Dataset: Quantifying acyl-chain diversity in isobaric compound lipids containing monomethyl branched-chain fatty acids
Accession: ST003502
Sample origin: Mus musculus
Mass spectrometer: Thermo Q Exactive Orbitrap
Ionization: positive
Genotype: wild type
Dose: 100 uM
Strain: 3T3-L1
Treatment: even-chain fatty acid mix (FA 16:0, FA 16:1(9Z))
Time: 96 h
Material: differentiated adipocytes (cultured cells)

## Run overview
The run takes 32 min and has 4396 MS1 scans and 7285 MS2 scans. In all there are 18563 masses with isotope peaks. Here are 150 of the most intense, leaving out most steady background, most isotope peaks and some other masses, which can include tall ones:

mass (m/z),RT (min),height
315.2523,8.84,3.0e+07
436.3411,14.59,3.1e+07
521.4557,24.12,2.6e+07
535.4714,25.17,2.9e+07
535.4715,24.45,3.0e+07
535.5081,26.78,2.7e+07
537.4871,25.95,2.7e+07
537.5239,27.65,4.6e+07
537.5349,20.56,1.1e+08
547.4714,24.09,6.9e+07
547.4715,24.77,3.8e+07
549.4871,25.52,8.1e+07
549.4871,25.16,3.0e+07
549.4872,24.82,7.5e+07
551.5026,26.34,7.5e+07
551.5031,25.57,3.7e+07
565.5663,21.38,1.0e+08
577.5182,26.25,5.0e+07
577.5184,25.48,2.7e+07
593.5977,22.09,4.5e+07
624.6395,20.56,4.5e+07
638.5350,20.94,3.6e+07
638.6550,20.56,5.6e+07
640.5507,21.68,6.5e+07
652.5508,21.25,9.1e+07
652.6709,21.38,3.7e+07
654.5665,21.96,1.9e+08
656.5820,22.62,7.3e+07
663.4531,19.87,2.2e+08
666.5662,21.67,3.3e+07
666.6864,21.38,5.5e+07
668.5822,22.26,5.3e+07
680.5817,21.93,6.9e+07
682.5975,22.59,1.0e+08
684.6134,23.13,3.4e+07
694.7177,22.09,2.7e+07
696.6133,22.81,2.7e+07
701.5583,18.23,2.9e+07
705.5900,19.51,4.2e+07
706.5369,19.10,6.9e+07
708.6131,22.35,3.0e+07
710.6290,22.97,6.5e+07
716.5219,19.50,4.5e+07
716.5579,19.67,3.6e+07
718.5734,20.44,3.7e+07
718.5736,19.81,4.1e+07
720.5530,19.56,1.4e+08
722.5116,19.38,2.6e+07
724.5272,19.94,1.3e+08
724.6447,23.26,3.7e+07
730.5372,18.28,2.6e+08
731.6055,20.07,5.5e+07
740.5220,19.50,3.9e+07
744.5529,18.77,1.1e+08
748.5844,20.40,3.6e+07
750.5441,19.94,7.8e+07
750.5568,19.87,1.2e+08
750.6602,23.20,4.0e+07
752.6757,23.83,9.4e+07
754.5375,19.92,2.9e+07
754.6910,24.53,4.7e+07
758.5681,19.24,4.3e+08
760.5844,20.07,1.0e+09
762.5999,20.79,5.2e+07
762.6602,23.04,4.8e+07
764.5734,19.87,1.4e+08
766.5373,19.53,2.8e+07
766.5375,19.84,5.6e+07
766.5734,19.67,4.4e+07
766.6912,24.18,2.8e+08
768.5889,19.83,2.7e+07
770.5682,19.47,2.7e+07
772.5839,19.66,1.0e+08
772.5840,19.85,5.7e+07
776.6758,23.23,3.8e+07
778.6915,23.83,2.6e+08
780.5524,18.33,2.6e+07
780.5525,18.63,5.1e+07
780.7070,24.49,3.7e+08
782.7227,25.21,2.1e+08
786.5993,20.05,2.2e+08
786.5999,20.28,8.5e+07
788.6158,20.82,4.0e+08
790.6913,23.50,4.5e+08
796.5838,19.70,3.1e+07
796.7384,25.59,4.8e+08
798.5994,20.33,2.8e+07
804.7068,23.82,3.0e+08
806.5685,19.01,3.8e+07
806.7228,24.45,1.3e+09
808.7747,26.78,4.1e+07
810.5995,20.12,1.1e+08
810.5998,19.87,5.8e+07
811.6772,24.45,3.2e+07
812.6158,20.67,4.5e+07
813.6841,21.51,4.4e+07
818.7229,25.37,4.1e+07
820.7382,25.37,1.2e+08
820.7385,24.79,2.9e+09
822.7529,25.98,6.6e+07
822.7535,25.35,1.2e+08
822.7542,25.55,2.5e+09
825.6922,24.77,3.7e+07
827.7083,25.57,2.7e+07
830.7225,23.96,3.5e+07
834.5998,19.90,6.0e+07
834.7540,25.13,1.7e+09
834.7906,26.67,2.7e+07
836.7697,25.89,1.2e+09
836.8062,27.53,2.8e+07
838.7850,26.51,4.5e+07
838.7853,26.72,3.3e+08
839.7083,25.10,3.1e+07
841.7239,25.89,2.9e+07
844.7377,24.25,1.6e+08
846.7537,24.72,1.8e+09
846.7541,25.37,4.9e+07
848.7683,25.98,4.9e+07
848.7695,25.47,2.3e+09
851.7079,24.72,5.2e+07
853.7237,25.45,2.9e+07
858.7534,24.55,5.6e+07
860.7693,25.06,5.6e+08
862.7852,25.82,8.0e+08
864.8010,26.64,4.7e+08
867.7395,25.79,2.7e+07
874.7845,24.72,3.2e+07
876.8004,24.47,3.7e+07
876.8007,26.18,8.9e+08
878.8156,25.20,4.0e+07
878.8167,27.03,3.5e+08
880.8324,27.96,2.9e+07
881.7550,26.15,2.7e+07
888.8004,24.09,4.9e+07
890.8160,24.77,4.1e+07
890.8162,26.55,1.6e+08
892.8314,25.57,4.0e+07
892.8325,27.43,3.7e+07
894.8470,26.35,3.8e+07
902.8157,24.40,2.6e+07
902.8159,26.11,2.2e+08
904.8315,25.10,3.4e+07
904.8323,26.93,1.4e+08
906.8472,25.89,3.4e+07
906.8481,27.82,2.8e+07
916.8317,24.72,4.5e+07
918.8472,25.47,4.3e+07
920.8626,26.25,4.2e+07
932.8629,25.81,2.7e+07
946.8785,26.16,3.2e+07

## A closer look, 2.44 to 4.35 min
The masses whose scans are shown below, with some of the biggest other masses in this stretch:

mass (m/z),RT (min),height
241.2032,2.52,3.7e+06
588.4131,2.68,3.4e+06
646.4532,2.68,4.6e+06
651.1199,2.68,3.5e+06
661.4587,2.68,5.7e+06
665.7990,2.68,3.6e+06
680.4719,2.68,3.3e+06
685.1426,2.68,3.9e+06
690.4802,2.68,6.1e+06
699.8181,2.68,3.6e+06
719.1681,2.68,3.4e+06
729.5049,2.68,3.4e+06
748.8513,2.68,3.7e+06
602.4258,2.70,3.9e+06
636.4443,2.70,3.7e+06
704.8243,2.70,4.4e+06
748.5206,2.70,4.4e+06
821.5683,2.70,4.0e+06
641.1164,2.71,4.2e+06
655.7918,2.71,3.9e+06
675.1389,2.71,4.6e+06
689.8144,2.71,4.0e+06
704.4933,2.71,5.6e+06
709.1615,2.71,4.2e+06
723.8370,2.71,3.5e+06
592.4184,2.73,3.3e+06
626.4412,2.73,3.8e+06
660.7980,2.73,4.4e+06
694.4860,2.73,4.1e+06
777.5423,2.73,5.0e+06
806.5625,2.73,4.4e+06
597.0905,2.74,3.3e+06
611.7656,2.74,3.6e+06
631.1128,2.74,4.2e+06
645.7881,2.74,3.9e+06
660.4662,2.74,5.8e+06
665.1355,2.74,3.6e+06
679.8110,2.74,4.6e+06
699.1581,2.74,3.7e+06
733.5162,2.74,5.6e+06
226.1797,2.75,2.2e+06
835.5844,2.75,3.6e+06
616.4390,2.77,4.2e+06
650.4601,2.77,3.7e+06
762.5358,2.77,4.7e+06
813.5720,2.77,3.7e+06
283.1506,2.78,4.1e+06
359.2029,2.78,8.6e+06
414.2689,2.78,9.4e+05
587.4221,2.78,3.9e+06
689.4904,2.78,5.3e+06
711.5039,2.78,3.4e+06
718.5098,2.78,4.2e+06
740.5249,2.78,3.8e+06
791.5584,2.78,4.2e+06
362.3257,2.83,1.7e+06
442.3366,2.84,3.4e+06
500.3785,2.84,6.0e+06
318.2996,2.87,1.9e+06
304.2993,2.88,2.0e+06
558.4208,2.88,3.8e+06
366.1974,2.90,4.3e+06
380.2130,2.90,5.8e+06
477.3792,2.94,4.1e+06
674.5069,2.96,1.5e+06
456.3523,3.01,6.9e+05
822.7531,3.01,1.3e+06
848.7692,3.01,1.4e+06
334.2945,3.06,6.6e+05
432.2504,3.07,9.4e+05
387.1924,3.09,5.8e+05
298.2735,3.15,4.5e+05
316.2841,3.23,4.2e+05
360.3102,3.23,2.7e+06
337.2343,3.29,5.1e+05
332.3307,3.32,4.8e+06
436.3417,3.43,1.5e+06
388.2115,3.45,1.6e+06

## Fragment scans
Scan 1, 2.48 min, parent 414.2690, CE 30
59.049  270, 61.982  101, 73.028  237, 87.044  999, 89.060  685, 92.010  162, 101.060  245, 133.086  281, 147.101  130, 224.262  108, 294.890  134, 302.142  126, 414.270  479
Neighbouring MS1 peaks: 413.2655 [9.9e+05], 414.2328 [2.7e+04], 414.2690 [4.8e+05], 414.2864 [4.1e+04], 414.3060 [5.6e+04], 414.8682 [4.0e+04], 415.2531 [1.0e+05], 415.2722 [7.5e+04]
Likely formula C18H36O9 ([M+NH4]+, ion C18H40NO9+). Estimated probability 0.82.
Peak assignments:
- 59.049: C3H7O+
- 73.028: C3H5O2+
- 87.044: C4H7O2+
- 89.060: C4H9O2+
- 101.060: C5H9O2+
- 133.086: C6H13O3+
- 147.101: C7H15O3+
- 414.270: C18H40NO9+ (precursor)
Possible structures for C18H36O9 [M+NH4]+ (probability):
- CCOC(=O)CCOCCOCCOCCOCCOCCOCCOC, p=0.47
- CCOCCOCCOCCOCCOCCOCCOCCC(=O)OC, p=0.07
- other, p=0.46

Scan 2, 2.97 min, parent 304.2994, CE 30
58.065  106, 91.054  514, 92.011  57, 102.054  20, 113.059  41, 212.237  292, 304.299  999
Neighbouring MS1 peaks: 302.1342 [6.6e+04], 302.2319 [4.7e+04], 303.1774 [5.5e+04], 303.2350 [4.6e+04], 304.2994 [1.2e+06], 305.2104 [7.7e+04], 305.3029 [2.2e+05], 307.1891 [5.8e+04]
Ion formula C21H38N+; adduct and structure open. Estimated probability 1.00.
Peak assignments:
- 58.065: C3H8N+
- 91.054: C7H7+
- 212.237: C14H30N+ loss of C7H8
- 304.299: C21H38N+ (precursor)

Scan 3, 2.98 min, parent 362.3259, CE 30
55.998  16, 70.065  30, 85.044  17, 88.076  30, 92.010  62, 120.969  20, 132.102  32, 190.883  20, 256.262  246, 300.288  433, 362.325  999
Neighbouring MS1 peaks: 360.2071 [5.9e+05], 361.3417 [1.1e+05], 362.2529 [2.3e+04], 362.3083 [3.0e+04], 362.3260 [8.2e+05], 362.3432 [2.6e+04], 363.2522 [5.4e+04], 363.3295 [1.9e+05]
Ion formula C20H44NO4+; adduct and structure open. Estimated probability 0.97. Likely class: Organonitrogen compounds.
Peak assignments:
- 70.065: C4H8N+
- 88.076: C4H10NO+
- 132.102: C6H14NO2+
- 256.262: C16H34NO+
- 300.288: C18H38NO2+ loss of C2H6O2
- 362.325: C20H44NO4+ (precursor)

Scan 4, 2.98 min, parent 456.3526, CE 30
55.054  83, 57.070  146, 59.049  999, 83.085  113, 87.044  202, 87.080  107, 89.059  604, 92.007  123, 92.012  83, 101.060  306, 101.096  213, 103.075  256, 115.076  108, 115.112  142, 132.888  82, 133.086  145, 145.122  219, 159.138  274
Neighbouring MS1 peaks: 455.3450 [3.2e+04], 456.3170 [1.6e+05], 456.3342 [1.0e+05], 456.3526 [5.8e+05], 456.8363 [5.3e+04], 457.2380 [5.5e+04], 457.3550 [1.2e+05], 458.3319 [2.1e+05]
Likely formula C22H46O8 ([M+NH4]+, ion C22H50NO8+). A better scan would help confirm this. Estimated probability 0.91.
Peak assignments:
- 55.054: C4H7+
- 57.070: C4H9+
- 59.049: C3H7O+
- 83.085: C6H11+
- 87.044: C4H7O2+
- 87.080: C5H11O+
- 89.059: C4H9O2+
- 101.060: C5H9O2+
- 101.096: C6H13O+
- 103.075: C5H11O2+
- 115.076: C6H11O2+
- 115.112: C7H15O+
- 133.086: C6H13O3+
- 145.122: C8H17O2+
- 159.138: C9H19O2+

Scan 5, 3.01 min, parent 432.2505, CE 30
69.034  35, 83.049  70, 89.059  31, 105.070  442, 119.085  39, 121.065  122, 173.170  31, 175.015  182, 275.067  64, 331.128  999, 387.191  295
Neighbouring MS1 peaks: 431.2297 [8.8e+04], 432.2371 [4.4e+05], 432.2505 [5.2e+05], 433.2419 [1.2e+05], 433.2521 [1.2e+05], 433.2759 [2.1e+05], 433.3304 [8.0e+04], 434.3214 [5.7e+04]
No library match. Formula: undetermined. Mass differences fit C2H7N to 387.191. By mass alone: 121.065 C8H9O+, 105.070 C8H9+, 83.049 C5H7O+.

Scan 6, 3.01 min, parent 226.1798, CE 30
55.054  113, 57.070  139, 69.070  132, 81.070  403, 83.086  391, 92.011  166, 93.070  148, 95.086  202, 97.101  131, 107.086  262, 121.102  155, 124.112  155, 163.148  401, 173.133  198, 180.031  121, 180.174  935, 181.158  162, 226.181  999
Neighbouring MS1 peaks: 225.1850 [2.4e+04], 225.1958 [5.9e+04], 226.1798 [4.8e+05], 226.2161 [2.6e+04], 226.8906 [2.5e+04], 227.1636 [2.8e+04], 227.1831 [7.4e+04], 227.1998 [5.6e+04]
Ion formula C13H24NO2+; adduct and structure open. Estimated probability 1.00.
Peak assignments:
- 55.054: C4H7+
- 57.070: C4H9+
- 69.070: C5H9+
- 81.070: C6H9+
- 83.086: C6H11+
- 93.070: C7H9+
- 95.086: C7H11+
- 97.101: C7H13+
- 107.086: C8H11+
- 121.102: C9H13+
- 124.112: C8H14N+
- 163.148: C12H19+ loss of CH5NO2
- 180.174: C12H22N+ loss of CH2O2
- 181.158: C12H21O+ loss of CH3NO
- 226.181: C13H24NO2+ (precursor)

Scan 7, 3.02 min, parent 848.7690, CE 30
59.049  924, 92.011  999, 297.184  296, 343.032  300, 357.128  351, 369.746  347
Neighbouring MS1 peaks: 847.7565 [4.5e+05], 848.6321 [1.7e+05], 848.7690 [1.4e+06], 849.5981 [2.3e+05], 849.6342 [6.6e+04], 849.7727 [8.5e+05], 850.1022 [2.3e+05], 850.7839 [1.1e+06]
Ion formula probably C53H102NO6+.

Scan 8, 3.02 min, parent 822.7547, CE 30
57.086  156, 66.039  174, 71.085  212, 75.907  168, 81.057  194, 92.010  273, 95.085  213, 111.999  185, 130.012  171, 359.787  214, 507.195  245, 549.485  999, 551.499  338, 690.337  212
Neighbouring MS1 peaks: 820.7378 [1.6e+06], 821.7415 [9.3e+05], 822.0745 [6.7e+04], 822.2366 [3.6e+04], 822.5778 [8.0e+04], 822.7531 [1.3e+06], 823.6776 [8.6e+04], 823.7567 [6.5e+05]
triacylglycerol; TG 48:1; C51H96O6; [M+NH4]+.
Peak assignments:
- 71.085: C5H11+
- 95.085: C7H11+
- 130.012: C4H4NO4+
- 549.485: C35H65O4+

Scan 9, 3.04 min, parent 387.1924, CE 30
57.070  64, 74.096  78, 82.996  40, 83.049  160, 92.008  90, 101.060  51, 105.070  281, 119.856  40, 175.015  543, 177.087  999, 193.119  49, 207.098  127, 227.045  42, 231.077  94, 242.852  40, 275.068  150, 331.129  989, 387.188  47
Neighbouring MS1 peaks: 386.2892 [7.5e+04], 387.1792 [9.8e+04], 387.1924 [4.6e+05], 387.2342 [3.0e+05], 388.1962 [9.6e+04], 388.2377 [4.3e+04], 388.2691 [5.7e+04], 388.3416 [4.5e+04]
Ion formula probably C21H27N2O5+. A better scan would help confirm this. Estimated probability 0.72.
Peak assignments:
- 57.070: C4H9+
- 74.096: C4H12N+
- 83.049: C5H7O+
- 101.060: C5H9O2+
- 105.070: C8H9+
- 177.087: C6H13N2O4+
- 193.119: C7H17N2O4+
- 227.045: C12H7N2O3+
- 331.129: C17H19N2O5+ loss of C4H8
- 387.188: C21H27N2O5+ (precursor)

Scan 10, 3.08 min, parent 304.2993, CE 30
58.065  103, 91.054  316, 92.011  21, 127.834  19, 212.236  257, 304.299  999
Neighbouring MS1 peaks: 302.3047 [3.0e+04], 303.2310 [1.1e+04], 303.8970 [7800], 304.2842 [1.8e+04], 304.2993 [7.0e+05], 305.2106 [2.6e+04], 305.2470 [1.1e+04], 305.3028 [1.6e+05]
Benzododecinium, CCCCCCCCCCCC[N+](C)(C)Cc1ccccc1 or a close isomer (C21H38N, [M]+). Estimated probability 0.96. Likely class: Benzene and substituted derivatives.
Peak assignments:
- 58.065: C3H8N+
- 91.054: C7H7+
- 212.236: C14H30N+ loss of C7H8
- 304.299: C21H38N+ (precursor)

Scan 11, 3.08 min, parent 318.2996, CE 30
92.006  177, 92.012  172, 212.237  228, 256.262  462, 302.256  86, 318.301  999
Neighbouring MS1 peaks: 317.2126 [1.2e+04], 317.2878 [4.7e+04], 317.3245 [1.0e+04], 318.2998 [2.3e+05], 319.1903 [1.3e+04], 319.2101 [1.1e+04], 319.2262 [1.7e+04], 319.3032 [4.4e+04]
Ion formula C18H40NO3+; adduct and structure open. Estimated probability 0.99.
Peak assignments:
- 212.237: C14H30N+
- 256.262: C16H34NO+ loss of C2H6O2
- 318.301: C18H40NO3+ (precursor)

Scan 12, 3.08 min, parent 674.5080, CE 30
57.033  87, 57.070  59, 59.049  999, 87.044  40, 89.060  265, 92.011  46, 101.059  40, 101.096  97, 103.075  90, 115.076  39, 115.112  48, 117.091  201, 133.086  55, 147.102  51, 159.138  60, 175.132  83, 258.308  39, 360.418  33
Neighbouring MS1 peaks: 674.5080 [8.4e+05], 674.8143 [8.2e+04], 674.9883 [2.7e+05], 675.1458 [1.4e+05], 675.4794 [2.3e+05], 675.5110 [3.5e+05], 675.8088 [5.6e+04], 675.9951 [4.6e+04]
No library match. Formula: undetermined. By mass alone: 159.138 C9H19O2+, 147.102 C7H15O3+, 133.086 C6H13O3+, 117.091 C6H13O2+, 103.075 C5H11O2+, 101.096 C6H13O+, 89.060 C4H9O2+, 59.049 C3H7O+, 57.070 C4H9+, 57.033 C3H5O+.

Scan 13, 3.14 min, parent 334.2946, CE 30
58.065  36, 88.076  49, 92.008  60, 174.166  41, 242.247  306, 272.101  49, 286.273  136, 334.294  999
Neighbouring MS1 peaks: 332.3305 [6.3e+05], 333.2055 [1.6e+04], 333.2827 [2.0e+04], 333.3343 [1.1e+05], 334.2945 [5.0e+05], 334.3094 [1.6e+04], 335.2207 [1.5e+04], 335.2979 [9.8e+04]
Ion formula C18H40NO4+; adduct and structure open. Estimated probability 0.98.
Peak assignments:
- 58.065: C3H8N+
- 88.076: C4H10NO+
- 242.247: C15H32NO+ loss of C3H8O3
- 286.273: C17H36NO2+ loss of CH4O2
- 334.294: C18H40NO4+ (precursor)
Possible structures for C18H40NO4 [M]+ (probability):
- CCCCCCCCCCCC[N+](CO)(CCO)CC(O)CO (in silico), p=0.12
- CCCCCCCCCCCC[N+](CCO)(CCO)CC(O)O (in silico), p=0.04
- other, p=0.84

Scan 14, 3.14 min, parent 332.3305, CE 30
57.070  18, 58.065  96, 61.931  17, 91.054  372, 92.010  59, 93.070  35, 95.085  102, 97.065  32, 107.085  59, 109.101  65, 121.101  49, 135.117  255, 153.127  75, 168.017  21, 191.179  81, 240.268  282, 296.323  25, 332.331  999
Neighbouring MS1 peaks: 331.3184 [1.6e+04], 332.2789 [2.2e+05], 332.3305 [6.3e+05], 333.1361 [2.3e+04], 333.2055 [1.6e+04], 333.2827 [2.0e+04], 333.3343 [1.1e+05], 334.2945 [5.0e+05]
Ion formula C23H42N+; adduct and structure open. Estimated probability 1.00.
Peak assignments:
- 57.070: C4H9+
- 58.065: C3H8N+
- 91.054: C7H7+
- 93.070: C7H9+
- 95.085: C7H11+
- 107.085: C8H11+
- 109.101: C8H13+
- 121.101: C9H13+
- 135.117: C10H15+
- 191.179: C14H23+
- 240.268: C16H34N+ loss of C7H8
- 332.331: C23H42N+ (precursor)

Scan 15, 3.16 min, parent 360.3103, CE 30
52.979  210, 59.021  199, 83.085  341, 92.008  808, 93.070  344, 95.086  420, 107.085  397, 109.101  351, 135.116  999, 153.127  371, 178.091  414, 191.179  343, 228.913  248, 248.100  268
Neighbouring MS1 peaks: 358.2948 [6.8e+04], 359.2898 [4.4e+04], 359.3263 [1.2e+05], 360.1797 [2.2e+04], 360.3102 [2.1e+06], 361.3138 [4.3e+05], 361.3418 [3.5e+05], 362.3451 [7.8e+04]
Ion formula probably C20H42NO4+. Estimated probability 0.61.
Peak assignments:
- 83.085: C6H11+
- 93.070: C7H9+
- 95.086: C7H11+
- 107.085: C8H11+
- 109.101: C8H13+
- 135.116: C10H15+
- 153.127: C10H17O+
- 191.179: C14H23+

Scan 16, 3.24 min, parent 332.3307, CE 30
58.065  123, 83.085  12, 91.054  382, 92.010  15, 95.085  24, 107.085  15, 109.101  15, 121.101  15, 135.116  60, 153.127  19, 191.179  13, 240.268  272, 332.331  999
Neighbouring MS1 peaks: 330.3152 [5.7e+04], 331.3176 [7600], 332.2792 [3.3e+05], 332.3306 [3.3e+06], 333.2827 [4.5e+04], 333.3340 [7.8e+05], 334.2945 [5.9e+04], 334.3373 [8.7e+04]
Ion formula C23H42N+; adduct and structure open. Estimated probability 1.00.
Peak assignments:
- 58.065: C3H8N+
- 91.054: C7H7+
- 95.085: C7H11+
- 135.116: C10H15+
- 240.268: C16H34N+ loss of C7H8
- 332.331: C23H42N+ (precursor)

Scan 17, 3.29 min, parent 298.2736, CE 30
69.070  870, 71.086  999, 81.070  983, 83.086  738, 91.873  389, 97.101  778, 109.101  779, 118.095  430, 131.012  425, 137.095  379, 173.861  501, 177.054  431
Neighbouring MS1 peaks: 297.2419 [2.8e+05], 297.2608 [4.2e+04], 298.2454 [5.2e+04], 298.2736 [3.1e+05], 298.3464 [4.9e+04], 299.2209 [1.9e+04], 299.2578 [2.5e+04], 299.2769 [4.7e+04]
Ion formula C18H36NO2+; adduct and structure open. Estimated probability 1.00.
Peak assignments:
- 69.070: C5H9+
- 71.086: C5H11+
- 81.070: C6H9+
- 83.086: C6H11+
- 97.101: C7H13+
- 109.101: C8H13+
- 137.095: C9H13O+

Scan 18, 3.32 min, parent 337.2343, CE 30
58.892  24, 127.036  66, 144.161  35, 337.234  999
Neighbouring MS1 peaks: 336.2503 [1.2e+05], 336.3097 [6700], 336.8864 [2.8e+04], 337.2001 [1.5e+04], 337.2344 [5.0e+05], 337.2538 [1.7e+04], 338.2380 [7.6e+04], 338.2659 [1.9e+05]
Ion formula probably C18H34NaO4+. Estimated probability 0.54.
Peak assignments:
- 127.036: C4H8NaO3+
- 337.234: C18H34NaO4+ (precursor)

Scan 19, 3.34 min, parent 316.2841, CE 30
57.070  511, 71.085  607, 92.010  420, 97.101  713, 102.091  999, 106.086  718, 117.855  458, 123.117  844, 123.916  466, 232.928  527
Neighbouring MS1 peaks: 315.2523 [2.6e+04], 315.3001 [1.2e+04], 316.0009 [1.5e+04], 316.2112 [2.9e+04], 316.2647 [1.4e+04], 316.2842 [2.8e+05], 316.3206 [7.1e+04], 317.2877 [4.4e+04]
Ion formula C18H38NO3+; adduct and structure open. Estimated probability 1.00.
Peak assignments:
- 57.070: C4H9+
- 71.085: C5H11+
- 97.101: C7H13+
- 123.117: C9H15+

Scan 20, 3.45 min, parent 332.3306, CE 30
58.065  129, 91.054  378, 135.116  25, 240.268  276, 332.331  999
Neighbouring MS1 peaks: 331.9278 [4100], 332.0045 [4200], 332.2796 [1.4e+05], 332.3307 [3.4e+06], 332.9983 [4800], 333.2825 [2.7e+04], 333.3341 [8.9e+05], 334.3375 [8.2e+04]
Ion formula C23H42N+; adduct and structure open. Estimated probability 1.00.
Peak assignments:
- 58.065: C3H8N+
- 91.054: C7H7+
- 135.116: C10H15+
- 240.268: C16H34N+ loss of C7H8
- 332.331: C23H42N+ (precursor)

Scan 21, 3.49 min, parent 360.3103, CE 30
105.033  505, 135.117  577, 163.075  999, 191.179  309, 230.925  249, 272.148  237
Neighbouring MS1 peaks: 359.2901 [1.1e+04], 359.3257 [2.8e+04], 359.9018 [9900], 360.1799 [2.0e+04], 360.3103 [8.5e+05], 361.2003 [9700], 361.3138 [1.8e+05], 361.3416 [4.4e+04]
Level 4: C20H42NO4+.
Peak assignments:
- 105.033: C7H5O+
- 135.117: C10H15+
- 191.179: C14H23+

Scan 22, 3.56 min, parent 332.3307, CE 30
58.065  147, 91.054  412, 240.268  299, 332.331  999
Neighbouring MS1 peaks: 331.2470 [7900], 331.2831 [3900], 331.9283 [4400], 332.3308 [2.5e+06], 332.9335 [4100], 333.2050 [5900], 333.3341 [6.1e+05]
Ion formula C23H42N+; adduct and structure open. Estimated probability 1.00.
Peak assignments:
- 58.065: C3H8N+
- 91.054: C7H7+
- 240.268: C16H34N+ loss of C7H8
- 332.331: C23H42N+ (precursor)

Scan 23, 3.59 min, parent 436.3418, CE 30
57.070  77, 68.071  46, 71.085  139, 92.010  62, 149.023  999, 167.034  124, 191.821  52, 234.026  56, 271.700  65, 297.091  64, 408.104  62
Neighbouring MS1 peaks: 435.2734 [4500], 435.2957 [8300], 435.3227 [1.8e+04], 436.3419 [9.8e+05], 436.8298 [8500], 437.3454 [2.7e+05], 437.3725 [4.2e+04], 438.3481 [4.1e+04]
Likely formula C26H42O4 ([M+NH4]+, ion C26H46NO4+). Estimated probability 0.90.
Peak assignments:
- 57.070: C4H9+
- 71.085: C5H11+
- 149.023: C8H5O3+
- 167.034: C8H7O4+
Possible structures for C26H42O4 [M+NH4]+ (probability):
- Dinonyl phthalate, CCCCCCCCCOC(=O)c1ccccc1C(=O)OCCCCCCCCC, p=0.11
- Octyl decyl phthalate, CCCCCCCCCCOC(=O)c1ccccc1C(=O)OCCCCCCCC, p=0.05
- 1-O-heptyl 2-O-undecyl benzene-1,2-dicarboxylate, CCCCCCCCCCCOC(=O)c1ccccc1C(=O)OCCCCCCC, p=0.04
- bis(2-ethylheptyl) benzene-1,2-dicarboxylate, CCCCCC(CC)COC(=O)c1ccccc1C(=O)OCC(CC)CCCCC, p=0.03
- other, p=0.77

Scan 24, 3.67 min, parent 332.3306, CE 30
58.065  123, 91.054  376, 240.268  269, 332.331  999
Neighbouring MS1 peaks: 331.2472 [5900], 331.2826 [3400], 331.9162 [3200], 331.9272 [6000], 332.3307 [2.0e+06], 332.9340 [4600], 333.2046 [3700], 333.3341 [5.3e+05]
Ion formula C23H42N+; adduct and structure open. Estimated probability 1.00. Likely class: Benzene and substituted derivatives.
Peak assignments:
- 58.065: C3H8N+
- 91.054: C7H7+
- 240.268: C16H34N+ loss of C7H8
- 332.331: C23H42N+ (precursor)

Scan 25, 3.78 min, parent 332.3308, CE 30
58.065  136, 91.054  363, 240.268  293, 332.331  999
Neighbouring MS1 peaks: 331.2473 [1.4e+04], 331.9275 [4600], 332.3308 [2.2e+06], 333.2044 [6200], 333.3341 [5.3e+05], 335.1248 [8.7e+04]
Ion formula C23H42N+; adduct and structure open. Estimated probability 1.00.
Peak assignments:
- 58.065: C3H8N+
- 91.054: C7H7+
- 240.268: C16H34N+ loss of C7H8
- 332.331: C23H42N+ (precursor)

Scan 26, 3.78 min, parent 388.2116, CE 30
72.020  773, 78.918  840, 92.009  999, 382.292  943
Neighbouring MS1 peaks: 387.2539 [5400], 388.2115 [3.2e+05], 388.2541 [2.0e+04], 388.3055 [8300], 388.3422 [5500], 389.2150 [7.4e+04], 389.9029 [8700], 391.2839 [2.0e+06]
Ion formula probably C22H30NO5+. Much of the strong signal is not assigned to this ion.

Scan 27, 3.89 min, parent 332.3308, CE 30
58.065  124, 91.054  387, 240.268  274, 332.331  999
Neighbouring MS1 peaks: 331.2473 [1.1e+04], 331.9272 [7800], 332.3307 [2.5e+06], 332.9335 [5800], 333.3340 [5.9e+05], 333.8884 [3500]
Ion formula C23H42N+; adduct and structure open. Estimated probability 1.00.
Peak assignments:
- 58.065: C3H8N+
- 91.054: C7H7+
- 240.268: C16H34N+ loss of C7H8
- 332.331: C23H42N+ (precursor)

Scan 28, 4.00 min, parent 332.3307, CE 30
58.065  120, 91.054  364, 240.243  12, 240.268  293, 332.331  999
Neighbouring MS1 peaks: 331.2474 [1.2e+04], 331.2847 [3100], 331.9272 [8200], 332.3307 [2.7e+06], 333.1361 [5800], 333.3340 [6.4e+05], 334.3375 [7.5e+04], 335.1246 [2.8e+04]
Ion formula C23H42N+; adduct and structure open. Estimated probability 1.00. Likely class: Benzene and substituted derivatives.
Peak assignments:
- 58.065: C3H8N+
- 91.054: C7H7+
- 240.268: C16H34N+ loss of C7H8
- 332.331: C23H42N+ (precursor)

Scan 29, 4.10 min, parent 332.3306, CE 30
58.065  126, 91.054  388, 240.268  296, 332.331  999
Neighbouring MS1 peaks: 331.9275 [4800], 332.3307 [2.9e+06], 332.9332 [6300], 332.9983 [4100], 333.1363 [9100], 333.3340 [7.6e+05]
Ion formula C23H42N+; adduct and structure open. Estimated probability 1.00. Likely class: Benzene and substituted derivatives.
Peak assignments:
- 58.065: C3H8N+
- 91.054: C7H7+
- 240.268: C16H34N+ loss of C7H8
- 332.331: C23H42N+ (precursor)

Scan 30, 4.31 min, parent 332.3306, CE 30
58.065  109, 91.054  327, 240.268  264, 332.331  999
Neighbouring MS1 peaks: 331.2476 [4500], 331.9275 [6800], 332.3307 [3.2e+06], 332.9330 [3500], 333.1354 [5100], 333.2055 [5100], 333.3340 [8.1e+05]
Benzyl-dimethyl-tetradecylammonium, CCCCCCCCCCCCCC[N+](C)(C)Cc1ccccc1 or a close isomer (C23H42N, [M]+). Estimated probability 0.97. Likely class: Benzene and substituted derivatives.
Peak assignments:
- 58.065: C3H8N+
- 91.054: C7H7+
- 240.268: C16H34N+ loss of C7H8
- 332.331: C23H42N+ (precursor)

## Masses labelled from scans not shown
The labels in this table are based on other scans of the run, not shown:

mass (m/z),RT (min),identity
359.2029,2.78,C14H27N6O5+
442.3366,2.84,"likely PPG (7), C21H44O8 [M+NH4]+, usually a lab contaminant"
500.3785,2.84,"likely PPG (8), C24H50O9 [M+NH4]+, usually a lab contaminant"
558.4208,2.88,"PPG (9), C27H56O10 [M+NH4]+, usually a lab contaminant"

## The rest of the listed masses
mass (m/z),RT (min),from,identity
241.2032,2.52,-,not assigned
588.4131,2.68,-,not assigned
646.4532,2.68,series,"likely an ethoxylated polymer, in a series with steps of C2H4O"
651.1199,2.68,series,"likely an ethoxylated polymer, in a series with steps of C2H4O"
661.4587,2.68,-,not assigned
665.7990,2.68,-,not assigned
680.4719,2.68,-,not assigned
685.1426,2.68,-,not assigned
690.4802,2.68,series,"likely an ethoxylated polymer, in a series with steps of C2H4O"
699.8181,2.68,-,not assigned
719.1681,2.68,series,"likely an ethoxylated polymer, in a series with steps of C2H4O"
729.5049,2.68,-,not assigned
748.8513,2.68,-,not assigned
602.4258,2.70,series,"likely an ethoxylated polymer, in a series with steps of C2H4O"
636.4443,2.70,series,"likely an ethoxylated polymer, in a series with steps of C2H4O"
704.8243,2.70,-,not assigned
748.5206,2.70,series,"likely an ethoxylated polymer, in a series with steps of C2H4O"
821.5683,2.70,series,"likely an ethoxylated polymer, in a series with steps of C2H4O"
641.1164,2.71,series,"likely an ethoxylated polymer, in a series with steps of C2H4O"
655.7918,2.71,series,"likely an ethoxylated polymer, in a series with steps of C2H4O"
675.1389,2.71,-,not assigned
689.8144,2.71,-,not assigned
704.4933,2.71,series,"likely an ethoxylated polymer, in a series with steps of C2H4O"
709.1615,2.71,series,"likely an ethoxylated polymer, in a series with steps of C2H4O"
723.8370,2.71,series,"likely an ethoxylated polymer, in a series with steps of C2H4O"
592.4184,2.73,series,"likely an ethoxylated polymer, in a series with steps of C2H4O"
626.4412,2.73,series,"likely an ethoxylated polymer, in a series with steps of C2H4O"
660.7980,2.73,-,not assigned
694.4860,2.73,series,"likely an ethoxylated polymer, in a series with steps of C2H4O"
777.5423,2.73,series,"likely an ethoxylated polymer, in a series with steps of C2H4O"
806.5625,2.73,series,"likely an ethoxylated polymer, in a series with steps of C2H4O"
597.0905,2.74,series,"likely an ethoxylated polymer, in a series with steps of C2H4O"
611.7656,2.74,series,"likely an ethoxylated polymer, in a series with steps of C2H4O"
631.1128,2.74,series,"likely an ethoxylated polymer, in a series with steps of C2H4O"
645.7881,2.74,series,"likely an ethoxylated polymer, in a series with steps of C2H4O"
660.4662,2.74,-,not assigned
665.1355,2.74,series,"likely an ethoxylated polymer, in a series with steps of C2H4O"
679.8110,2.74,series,"likely an ethoxylated polymer, in a series with steps of C2H4O"
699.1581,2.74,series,"likely an ethoxylated polymer, in a series with steps of C2H4O"
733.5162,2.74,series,"likely an ethoxylated polymer, in a series with steps of C2H4O"
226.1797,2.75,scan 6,C13H24NO2+
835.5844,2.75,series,"likely an ethoxylated polymer, in a series with steps of C2H4O"
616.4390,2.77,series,"likely an ethoxylated polymer, in a series with steps of C2H4O"
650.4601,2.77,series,"likely an ethoxylated polymer, in a series with steps of C2H4O"
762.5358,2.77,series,"likely an ethoxylated polymer, in a series with steps of C2H4O"
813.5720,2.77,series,"likely an ethoxylated polymer, in a series with steps of C2H4O"
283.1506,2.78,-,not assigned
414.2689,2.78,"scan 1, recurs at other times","probably C18H36O9 [M+NH4]+ (perhaps background, or a peak's tail)"
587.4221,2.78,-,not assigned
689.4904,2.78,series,"likely an ethoxylated polymer, in a series with steps of C2H4O"
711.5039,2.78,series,"likely an ethoxylated polymer, in a series with steps of C2H4O"
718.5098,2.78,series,"likely an ethoxylated polymer, in a series with steps of C2H4O"
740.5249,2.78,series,"likely an ethoxylated polymer, in a series with steps of C2H4O"
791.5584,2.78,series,"likely an ethoxylated polymer, in a series with steps of C2H4O"
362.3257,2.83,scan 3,C20H44NO4+
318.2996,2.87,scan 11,C18H40NO3+
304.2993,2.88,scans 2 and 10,"Benzododecinium or an isomer, C21H38N [M]+, usually a lab contaminant"
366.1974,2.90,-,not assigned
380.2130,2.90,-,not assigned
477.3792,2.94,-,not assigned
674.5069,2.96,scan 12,not assigned
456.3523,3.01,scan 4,probably C22H46O8 [M+NH4]+
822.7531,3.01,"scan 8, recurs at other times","TG 48:1, C51H96O6 [M+NH4]+ (perhaps background, or a peak's tail)"
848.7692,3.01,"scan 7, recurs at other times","tentatively C53H102NO6+ (perhaps background, or a peak's tail)"
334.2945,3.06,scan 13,C18H40NO4+
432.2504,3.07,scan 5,not assigned
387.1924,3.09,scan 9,tentatively C21H27N2O5+
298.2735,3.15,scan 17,C18H36NO2+
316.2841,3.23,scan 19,C18H38NO3+
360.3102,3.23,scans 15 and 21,tentatively C20H42NO4+
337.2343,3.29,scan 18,tentatively C18H34NaO4+
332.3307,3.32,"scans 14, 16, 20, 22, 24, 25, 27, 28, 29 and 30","Benzyl-dimethyl-tetradecylammonium or an isomer, C23H42N [M]+, usually a lab contaminant"
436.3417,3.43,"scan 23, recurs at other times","probably C26H42O4 [M+NH4]+ (perhaps background, or a peak's tail)"
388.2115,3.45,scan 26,tentatively C22H30NO5+ (the spectrum may be mixed)